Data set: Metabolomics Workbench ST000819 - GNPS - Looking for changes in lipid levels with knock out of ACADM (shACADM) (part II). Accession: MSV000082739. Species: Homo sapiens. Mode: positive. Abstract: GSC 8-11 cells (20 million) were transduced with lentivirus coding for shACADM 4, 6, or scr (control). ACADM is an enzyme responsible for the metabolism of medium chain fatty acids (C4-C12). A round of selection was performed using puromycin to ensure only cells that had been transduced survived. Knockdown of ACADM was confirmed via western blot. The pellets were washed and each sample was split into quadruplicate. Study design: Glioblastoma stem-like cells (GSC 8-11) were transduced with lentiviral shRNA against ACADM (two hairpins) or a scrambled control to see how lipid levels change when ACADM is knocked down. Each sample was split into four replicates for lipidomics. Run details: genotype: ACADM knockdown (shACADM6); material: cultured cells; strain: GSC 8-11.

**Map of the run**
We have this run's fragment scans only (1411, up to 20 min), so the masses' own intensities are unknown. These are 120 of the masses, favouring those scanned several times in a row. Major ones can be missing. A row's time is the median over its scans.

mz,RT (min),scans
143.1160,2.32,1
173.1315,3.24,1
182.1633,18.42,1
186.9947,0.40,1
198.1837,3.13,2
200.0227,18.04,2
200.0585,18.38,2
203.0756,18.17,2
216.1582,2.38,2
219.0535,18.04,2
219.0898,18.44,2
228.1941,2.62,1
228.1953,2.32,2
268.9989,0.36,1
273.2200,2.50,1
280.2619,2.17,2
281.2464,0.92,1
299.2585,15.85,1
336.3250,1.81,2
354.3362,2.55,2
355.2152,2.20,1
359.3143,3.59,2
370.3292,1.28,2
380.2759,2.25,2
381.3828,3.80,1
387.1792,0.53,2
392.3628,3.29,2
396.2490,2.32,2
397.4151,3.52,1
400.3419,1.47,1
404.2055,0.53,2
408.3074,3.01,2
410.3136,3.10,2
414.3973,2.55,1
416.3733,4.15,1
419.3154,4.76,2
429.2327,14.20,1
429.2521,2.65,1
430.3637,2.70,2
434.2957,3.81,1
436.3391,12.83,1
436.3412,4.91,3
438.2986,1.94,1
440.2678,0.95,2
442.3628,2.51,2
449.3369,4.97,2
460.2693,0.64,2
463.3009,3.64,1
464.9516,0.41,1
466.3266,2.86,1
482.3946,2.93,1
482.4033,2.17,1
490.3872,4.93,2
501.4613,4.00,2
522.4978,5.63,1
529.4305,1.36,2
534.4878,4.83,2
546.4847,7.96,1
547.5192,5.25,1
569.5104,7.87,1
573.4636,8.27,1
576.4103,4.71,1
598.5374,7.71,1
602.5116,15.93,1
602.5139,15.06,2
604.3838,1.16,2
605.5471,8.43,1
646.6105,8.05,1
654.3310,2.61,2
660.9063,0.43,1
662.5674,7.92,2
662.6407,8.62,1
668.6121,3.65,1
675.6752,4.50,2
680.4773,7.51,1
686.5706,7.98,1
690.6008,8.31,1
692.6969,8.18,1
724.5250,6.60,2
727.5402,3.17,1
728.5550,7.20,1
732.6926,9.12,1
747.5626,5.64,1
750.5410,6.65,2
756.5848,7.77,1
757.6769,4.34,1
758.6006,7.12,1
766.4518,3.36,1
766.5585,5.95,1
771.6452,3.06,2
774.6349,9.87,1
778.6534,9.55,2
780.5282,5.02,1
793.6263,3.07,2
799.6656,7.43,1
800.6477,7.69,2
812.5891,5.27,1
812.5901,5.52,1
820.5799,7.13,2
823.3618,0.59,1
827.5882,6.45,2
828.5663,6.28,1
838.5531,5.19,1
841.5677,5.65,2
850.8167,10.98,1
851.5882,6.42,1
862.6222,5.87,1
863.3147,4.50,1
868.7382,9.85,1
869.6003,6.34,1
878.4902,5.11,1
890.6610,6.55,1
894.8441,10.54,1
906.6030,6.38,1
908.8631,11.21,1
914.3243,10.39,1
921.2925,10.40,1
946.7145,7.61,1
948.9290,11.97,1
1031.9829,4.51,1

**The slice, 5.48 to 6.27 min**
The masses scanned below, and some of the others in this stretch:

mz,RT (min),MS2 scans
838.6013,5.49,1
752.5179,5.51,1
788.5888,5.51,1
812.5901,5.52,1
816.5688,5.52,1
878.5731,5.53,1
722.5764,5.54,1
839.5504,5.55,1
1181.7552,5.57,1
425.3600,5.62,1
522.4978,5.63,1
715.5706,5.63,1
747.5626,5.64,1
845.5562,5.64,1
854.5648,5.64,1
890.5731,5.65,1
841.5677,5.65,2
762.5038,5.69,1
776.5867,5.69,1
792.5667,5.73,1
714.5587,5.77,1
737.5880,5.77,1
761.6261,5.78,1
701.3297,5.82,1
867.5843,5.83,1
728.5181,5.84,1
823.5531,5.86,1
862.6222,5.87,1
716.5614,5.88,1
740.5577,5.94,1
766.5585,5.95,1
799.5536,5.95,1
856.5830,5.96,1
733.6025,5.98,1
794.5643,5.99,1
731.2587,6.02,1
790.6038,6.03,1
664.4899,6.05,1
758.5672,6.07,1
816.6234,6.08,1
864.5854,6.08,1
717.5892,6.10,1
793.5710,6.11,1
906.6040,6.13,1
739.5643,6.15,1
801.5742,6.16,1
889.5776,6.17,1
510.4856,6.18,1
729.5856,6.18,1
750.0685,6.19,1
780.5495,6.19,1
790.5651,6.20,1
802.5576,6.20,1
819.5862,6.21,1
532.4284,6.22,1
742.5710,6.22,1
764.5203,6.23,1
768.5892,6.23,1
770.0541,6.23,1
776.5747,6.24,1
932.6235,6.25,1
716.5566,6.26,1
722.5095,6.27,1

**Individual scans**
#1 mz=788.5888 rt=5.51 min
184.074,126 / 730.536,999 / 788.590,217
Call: Ion formula probably C42H83N3O8P+.
Chance of each structure for C42H82N3O8P [M+H]+: CCCCCCCCCCCCCCCC(=O)OCC(COP(=O)([O-])OCC[N+](C)(C)C)OC(=O)CCCCCCCCCCCCC1(CCCC)N=N1 (0.14) | CCCCCCCCCCCCCCCCCC(=O)OCC(COP(=O)([O-])OCC[N+](C)(C)C)OC(=O)CCCCCCCCCCC1(CCCC)N=N1 (0.05) | CCCCCCCCCCCCCCCCCC(=O)OCC(COP(=O)([O-])OCC[N+](C)(C)C)OC(=O)CCCCC1(CCCCCCCCCC)N=N1 (0.03) | not listed (0.78)
Fragment ions: m/z 184.074 C5H15NO4P+ | m/z 730.536 C40H77NO8P+ (C2H6N2 lost) | m/z 788.590 C42H83N3O8P+ (precursor)

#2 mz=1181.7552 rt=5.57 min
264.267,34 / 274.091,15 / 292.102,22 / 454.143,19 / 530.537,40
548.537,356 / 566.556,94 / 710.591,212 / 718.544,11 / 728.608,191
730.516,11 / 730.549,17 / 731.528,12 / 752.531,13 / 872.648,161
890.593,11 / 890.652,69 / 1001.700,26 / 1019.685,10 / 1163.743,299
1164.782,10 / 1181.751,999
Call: Ion formula probably C59H109N2O21+. Class: Sphingolipids.
Fragment ions: m/z 264.267 C18H34N+ | m/z 274.091 C11H16NO7+ | m/z 292.102 C11H18NO8+ | m/z 710.591 C42H80NO7+ | m/z 728.608 C42H82NO8+ | m/z 730.549 C40H76NO10+ | m/z 872.648 C48H90NO12+ | m/z 890.652 C48H92NO13+ | m/z 1163.743 C59H107N2O20+ (H2O lost) | m/z 1181.751 C59H109N2O21+ (precursor)

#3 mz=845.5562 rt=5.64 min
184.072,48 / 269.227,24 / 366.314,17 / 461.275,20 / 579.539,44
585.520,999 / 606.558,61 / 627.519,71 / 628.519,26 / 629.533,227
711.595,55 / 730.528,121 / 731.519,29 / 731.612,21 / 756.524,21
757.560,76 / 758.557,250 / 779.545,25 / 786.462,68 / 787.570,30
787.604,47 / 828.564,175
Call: Ion formula probably C45H82O12P+.
Fragment ions: m/z 585.520 C39H69O3+ | m/z 627.519 C37H71O7+ | m/z 730.528 C44H75O6P+•

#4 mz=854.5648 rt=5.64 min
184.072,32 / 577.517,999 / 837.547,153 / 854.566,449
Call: Tentatively the lipid PI 34:1 (C43H81O13P, [M+NH4]+).
Fragment ions: m/z 577.517 C37H69O4+ | m/z 837.547 C43H82O13P+ (NH3 lost) | m/z 854.566 C43H85NO13P+ (precursor)

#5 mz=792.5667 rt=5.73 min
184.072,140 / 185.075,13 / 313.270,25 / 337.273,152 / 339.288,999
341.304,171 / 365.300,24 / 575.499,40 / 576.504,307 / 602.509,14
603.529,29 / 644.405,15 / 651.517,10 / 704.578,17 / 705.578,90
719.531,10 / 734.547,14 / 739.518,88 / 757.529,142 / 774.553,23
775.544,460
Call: Losses from the precursor: NH3 to 775.544, H2O + NH3 to 757.529. Formula: undetermined. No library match.

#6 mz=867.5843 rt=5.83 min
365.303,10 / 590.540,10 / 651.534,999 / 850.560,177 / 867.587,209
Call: Ion formula probably C46H84NaO13+. Another ion of the same compound would help confirm this.

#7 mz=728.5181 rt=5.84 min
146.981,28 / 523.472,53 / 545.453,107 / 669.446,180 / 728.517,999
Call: Likely formula C38H76NO8P ([M+Na]+, ion C38H76NNaO8P+). Class: Glycerophospholipids.
Fragment ions: m/z 146.981 C2H5NaO4P+ | m/z 669.446 C35H67NaO8P+ (C3H9N lost) | m/z 728.517 C38H76NNaO8P+ (precursor)

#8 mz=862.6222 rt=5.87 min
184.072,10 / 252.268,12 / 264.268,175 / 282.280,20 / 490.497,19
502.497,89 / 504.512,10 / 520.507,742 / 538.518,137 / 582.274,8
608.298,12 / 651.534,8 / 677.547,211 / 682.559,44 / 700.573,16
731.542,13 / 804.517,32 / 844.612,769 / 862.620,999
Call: Tentatively the lipid Hex2Cer 34:1;O2 (C46H87NO13, [M+H]+).
Fragment ions: m/z 264.268 C18H34N+ | m/z 502.497 C34H64NO+ | m/z 520.507 C34H66NO2+ | m/z 538.518 C34H68NO3+ | m/z 682.559 C40H76NO7+ (C6H12O6 lost) | m/z 844.612 C46H86NO12+ (H2O lost) | m/z 862.620 C46H88NO13+ (precursor)

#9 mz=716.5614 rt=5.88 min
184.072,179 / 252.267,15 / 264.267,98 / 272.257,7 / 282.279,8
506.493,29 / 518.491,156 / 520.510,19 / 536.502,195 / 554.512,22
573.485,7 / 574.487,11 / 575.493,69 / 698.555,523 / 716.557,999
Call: Losses from the precursor: H2O to 698.555. Formula candidates: C47H74NO4+ 0.60. The first would be C47H73NO4 as [M+H]+. If C47H74NO4+: peaks explained: 698.555 C47H72NO3+, 536.502 C34H66NO3+, 518.491 C34H64NO2+, 506.493 C33H64NO2+, 264.267 C18H34N+. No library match.

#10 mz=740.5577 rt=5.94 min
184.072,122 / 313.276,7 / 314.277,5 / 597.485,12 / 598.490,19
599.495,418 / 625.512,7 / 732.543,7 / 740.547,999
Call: Probably PC O-34:4, C42H78NO7P, as [M+H]+. This scan alone may not settle the call.
Fragment ions: m/z 184.072 C5H15NO4P+

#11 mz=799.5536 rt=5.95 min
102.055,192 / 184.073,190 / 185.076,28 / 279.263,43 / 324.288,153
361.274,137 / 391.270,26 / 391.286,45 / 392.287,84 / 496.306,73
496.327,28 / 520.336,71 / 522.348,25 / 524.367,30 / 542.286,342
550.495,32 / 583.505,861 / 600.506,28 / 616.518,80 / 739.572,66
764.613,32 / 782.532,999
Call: Losses from the precursor: NH3 to 782.532. Fragments with one fitting formula: 102.055 C4H8NO2+. Formula: undetermined. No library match.

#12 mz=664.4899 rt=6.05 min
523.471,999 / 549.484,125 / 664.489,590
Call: Likely formula C35H70NO8P ([M+H]+, ion C35H71NO8P+). Class: Glycerophospholipids.
Fragment ions: m/z 523.471 C33H63O4+ (C2H8NO4P lost) | m/z 664.489 C35H71NO8P+ (precursor)

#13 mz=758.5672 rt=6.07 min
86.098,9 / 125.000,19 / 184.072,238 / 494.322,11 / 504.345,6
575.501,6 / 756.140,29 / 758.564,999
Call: phosphatidylcholine; PC 34:2; C42H80NO8P; [M+H]+.
Fragment ions: m/z 125.000 C2H6O4P+ | m/z 184.072 C5H15NO4P+ | m/z 494.322 C24H49NO7P+ | m/z 758.564 C42H81NO8P+ (precursor)

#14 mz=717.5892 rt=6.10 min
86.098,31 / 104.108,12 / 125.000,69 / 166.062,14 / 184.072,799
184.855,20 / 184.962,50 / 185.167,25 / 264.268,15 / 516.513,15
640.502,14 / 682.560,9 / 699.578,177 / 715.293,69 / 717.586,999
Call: Fragments are those of a sphingomyelin. Mass fits SM 35:1;O2, C40H81N2O6P, as [M+H]+.
Fragment ions: m/z 125.000 C2H6O4P+ | m/z 184.072 C5H15NO4P+ | m/z 699.578 C40H80N2O5P+ (H2O lost) | m/z 717.586 C40H82N2O6P+ (precursor)

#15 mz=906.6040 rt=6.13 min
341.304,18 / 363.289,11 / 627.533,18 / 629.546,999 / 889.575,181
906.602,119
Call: PI 38:3, C47H85O13P, [M+NH4]+; phosphatidylinositol by its class-specific fragments.
Fragment ions: m/z 889.575 C47H86O13P+ (NH3 lost) | m/z 906.602 C47H89NO13P+ (precursor)

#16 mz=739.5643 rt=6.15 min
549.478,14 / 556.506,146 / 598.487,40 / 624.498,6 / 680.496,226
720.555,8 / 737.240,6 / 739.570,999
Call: Likely formula C40H81N2O6P ([M+Na]+, ion C40H81N2NaO6P+). Class: Sphingolipids.
Fragment ions: m/z 680.496 C37H72NNaO6P+ (C3H9N lost) | m/z 739.570 C40H81N2NaO6P+ (precursor)

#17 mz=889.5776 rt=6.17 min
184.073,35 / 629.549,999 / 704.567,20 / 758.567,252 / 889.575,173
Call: Appears at about the same time as scan 15, and the two masses fit one molecule, C47H85O13P, as [M+NH4]+ there and [M+H]+ here. The ion is then C47H86O13P+.
Fragment ions: m/z 629.549 C41H73O4+ | m/z 889.575 C47H86O13P+ (precursor)

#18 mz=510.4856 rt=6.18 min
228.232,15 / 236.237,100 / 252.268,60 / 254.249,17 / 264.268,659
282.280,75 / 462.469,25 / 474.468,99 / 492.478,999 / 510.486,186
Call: [M+H]+ of Cer 18:1;O2/14:0, C32H63NO3 (rule-based lipid annotation).
Fragment ions: m/z 236.237 C16H30N+ | m/z 252.268 C17H34N+ | m/z 264.268 C18H34N+ | m/z 282.280 C18H36NO+ | m/z 474.468 C32H60NO+ (2 H2O lost) | m/z 492.478 C32H62NO2+ (H2O lost) | m/z 510.486 C32H64NO3+ (precursor)

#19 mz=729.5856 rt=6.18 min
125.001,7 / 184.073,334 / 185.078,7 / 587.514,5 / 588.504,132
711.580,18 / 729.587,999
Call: [M+H]+ of SM 36:2;O2, C41H81N2O6P (rule-based lipid annotation).
Fragment ions: m/z 184.073 C5H15NO4P+ | m/z 711.580 C41H80N2O5P+ (H2O lost) | m/z 729.587 C41H82N2O6P+ (precursor)

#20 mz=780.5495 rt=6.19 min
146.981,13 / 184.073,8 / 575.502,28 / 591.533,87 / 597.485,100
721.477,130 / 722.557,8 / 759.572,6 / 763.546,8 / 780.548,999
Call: Ion formula probably C42H80NNaO8P+. This spectrum alone may not be enough to confirm it.
Fragment ions: m/z 146.981 C2H5NaO4P+ | m/z 721.477 C39H71NaO8P+ (C3H9N lost) | m/z 780.548 C42H80NNaO8P+ (precursor)

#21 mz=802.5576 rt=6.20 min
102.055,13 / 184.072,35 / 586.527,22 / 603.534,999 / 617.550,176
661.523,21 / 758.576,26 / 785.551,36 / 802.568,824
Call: Composition C43H81NO10P+; not identified further. Class: Glycerophospholipids.
Fragment ions: m/z 603.534 C39H71O4+ (C4H10NO6P lost) | m/z 617.550 C40H73O4+ (C3H8NO6P lost) | m/z 802.568 C43H81NO10P+ (precursor)

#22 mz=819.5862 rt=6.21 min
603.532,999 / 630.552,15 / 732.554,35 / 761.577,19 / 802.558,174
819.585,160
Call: Ion formula probably C43H84N2O10P+.
Chance of each structure for C43H80NO10P [M+NH4]+: CCCCCCCCC=CCCCCCCCC(=O)OCC(COP(=O)(O)OCC(N)C(=O)OC)OC(=O)CCCCCCCC=CCCCCCCCC (0.46) | not listed (0.54)
Fragment ions: m/z 802.558 C43H81NO10P+ (NH3 lost) | m/z 819.585 C43H84N2O10P+ (precursor)

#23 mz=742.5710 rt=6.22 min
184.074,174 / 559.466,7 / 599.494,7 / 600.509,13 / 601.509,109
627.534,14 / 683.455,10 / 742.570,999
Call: Level 3: PC O-34:3 | C42H80NO7P | [M+H]+. Only the total of carbons and double bonds is known.
Fragment ions: m/z 184.074 C5H15NO4P+ | m/z 600.509 C35H71NO4P+ (C7H10O3 lost) | m/z 627.534 C41H71O4+ | m/z 742.570 C42H81NO7P+ (precursor)

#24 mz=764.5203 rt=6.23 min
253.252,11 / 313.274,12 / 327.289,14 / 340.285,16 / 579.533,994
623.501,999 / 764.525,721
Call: Lipid: PE 38:6 (C43H74NO8P, [M+H]+).
Fragment ions: m/z 579.533 C37H71O4+ (C6H4NO4P lost) | m/z 764.525 C43H75NO8P+ (precursor)

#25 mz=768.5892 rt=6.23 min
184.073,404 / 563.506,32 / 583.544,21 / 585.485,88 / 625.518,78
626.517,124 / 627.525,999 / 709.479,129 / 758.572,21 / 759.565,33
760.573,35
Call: Tentatively the lipid PC O-36:4 (C44H82NO7P, [M+H]+).
Fragment ions: m/z 184.073 C5H15NO4P+ | m/z 585.485 C38H65O4+

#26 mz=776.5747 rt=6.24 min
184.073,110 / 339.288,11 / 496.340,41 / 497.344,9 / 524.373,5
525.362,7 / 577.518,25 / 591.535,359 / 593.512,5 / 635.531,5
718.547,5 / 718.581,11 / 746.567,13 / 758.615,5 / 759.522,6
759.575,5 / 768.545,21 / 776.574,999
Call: Probably PC 34:1;O, C42H82NO9P, as [M+H]+.
Fragment ions: m/z 184.073 C5H15NO4P+ | m/z 496.340 C24H51NO7P+ | m/z 577.518 C37H69O4+ (C5H14NO5P lost) | m/z 591.535 C38H71O4+ (C4H12NO5P lost) | m/z 776.574 C42H83NO9P+ (precursor)

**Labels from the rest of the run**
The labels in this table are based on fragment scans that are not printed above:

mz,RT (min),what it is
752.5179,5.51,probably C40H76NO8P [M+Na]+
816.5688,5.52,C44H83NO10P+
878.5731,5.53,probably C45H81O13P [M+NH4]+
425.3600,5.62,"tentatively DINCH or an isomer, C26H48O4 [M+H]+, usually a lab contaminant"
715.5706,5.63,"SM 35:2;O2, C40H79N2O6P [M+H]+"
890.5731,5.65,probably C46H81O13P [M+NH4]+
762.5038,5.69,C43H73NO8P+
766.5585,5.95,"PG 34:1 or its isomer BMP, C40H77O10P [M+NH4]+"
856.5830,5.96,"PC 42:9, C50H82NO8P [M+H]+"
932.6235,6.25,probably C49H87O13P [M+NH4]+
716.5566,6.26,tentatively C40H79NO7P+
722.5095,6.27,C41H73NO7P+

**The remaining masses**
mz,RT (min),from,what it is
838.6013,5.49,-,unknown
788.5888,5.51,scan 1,tentatively C42H83N3O8P+
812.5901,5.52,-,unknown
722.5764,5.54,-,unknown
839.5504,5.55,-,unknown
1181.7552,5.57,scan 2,tentatively C59H109N2O21+
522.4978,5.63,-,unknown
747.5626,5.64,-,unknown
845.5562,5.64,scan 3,tentatively C45H82O12P+
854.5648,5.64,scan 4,"tentatively PI 34:1, C43H81O13P [M+NH4]+"
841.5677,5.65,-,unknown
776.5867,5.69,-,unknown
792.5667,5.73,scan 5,unknown
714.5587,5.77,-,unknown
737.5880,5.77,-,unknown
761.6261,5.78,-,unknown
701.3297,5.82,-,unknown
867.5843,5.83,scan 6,tentatively C46H84NaO13+
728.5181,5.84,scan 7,probably C38H76NO8P [M+Na]+
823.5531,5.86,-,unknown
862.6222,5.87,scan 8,"tentatively Hex2Cer 34:1;O2, C46H87NO13 [M+H]+"
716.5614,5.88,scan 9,unknown
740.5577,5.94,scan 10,"likely PC O-34:4, C42H78NO7P [M+H]+"
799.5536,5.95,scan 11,unknown
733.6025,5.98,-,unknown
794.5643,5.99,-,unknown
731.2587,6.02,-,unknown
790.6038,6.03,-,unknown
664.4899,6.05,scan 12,probably C35H70NO8P [M+H]+
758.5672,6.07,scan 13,"PC 34:2, C42H80NO8P [M+H]+"
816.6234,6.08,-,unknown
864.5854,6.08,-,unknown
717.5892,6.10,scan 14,"SM 35:1;O2, C40H81N2O6P [M+H]+"
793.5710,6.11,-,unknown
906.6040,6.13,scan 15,"PI 38:3, C47H85O13P [M+NH4]+"
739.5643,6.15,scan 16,probably C40H81N2O6P [M+Na]+
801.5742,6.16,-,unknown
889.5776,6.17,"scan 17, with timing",probably [M+H]+ of the molecule that gives 906.6040 (PI 38:3)
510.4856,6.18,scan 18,"Cer 18:1;O2/14:0, C32H63NO3 [M+H]+"
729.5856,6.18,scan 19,"SM 36:2;O2, C41H81N2O6P [M+H]+"
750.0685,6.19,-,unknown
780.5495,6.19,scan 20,tentatively C42H80NNaO8P+
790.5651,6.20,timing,probably [M+Na]+ of the molecule that gives 768.5892 (tentatively PC O-36:4)
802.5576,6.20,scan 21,C43H81NO10P+
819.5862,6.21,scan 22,tentatively C43H84N2O10P+
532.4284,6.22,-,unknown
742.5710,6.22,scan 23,"PC O-34:3, C42H80NO7P [M+H]+"
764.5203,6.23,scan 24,"PE 38:6, C43H74NO8P [M+H]+"
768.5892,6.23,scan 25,"tentatively PC O-36:4, C44H82NO7P [M+H]+"
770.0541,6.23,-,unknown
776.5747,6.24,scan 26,"likely PC 34:1;O, C42H82NO9P [M+H]+"

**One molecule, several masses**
- At 6.13 min, 2 masses probably come from one molecule, PI 38:3 (C47H85O13P): 906.6040 [M+NH4]+ and 889.5776 [M+H]+.
- At 6.23 min, 2 masses probably come from one molecule, tentatively PC O-36:4 (C44H82NO7P): 768.5892 [M+H]+ and 790.5651 [M+Na]+.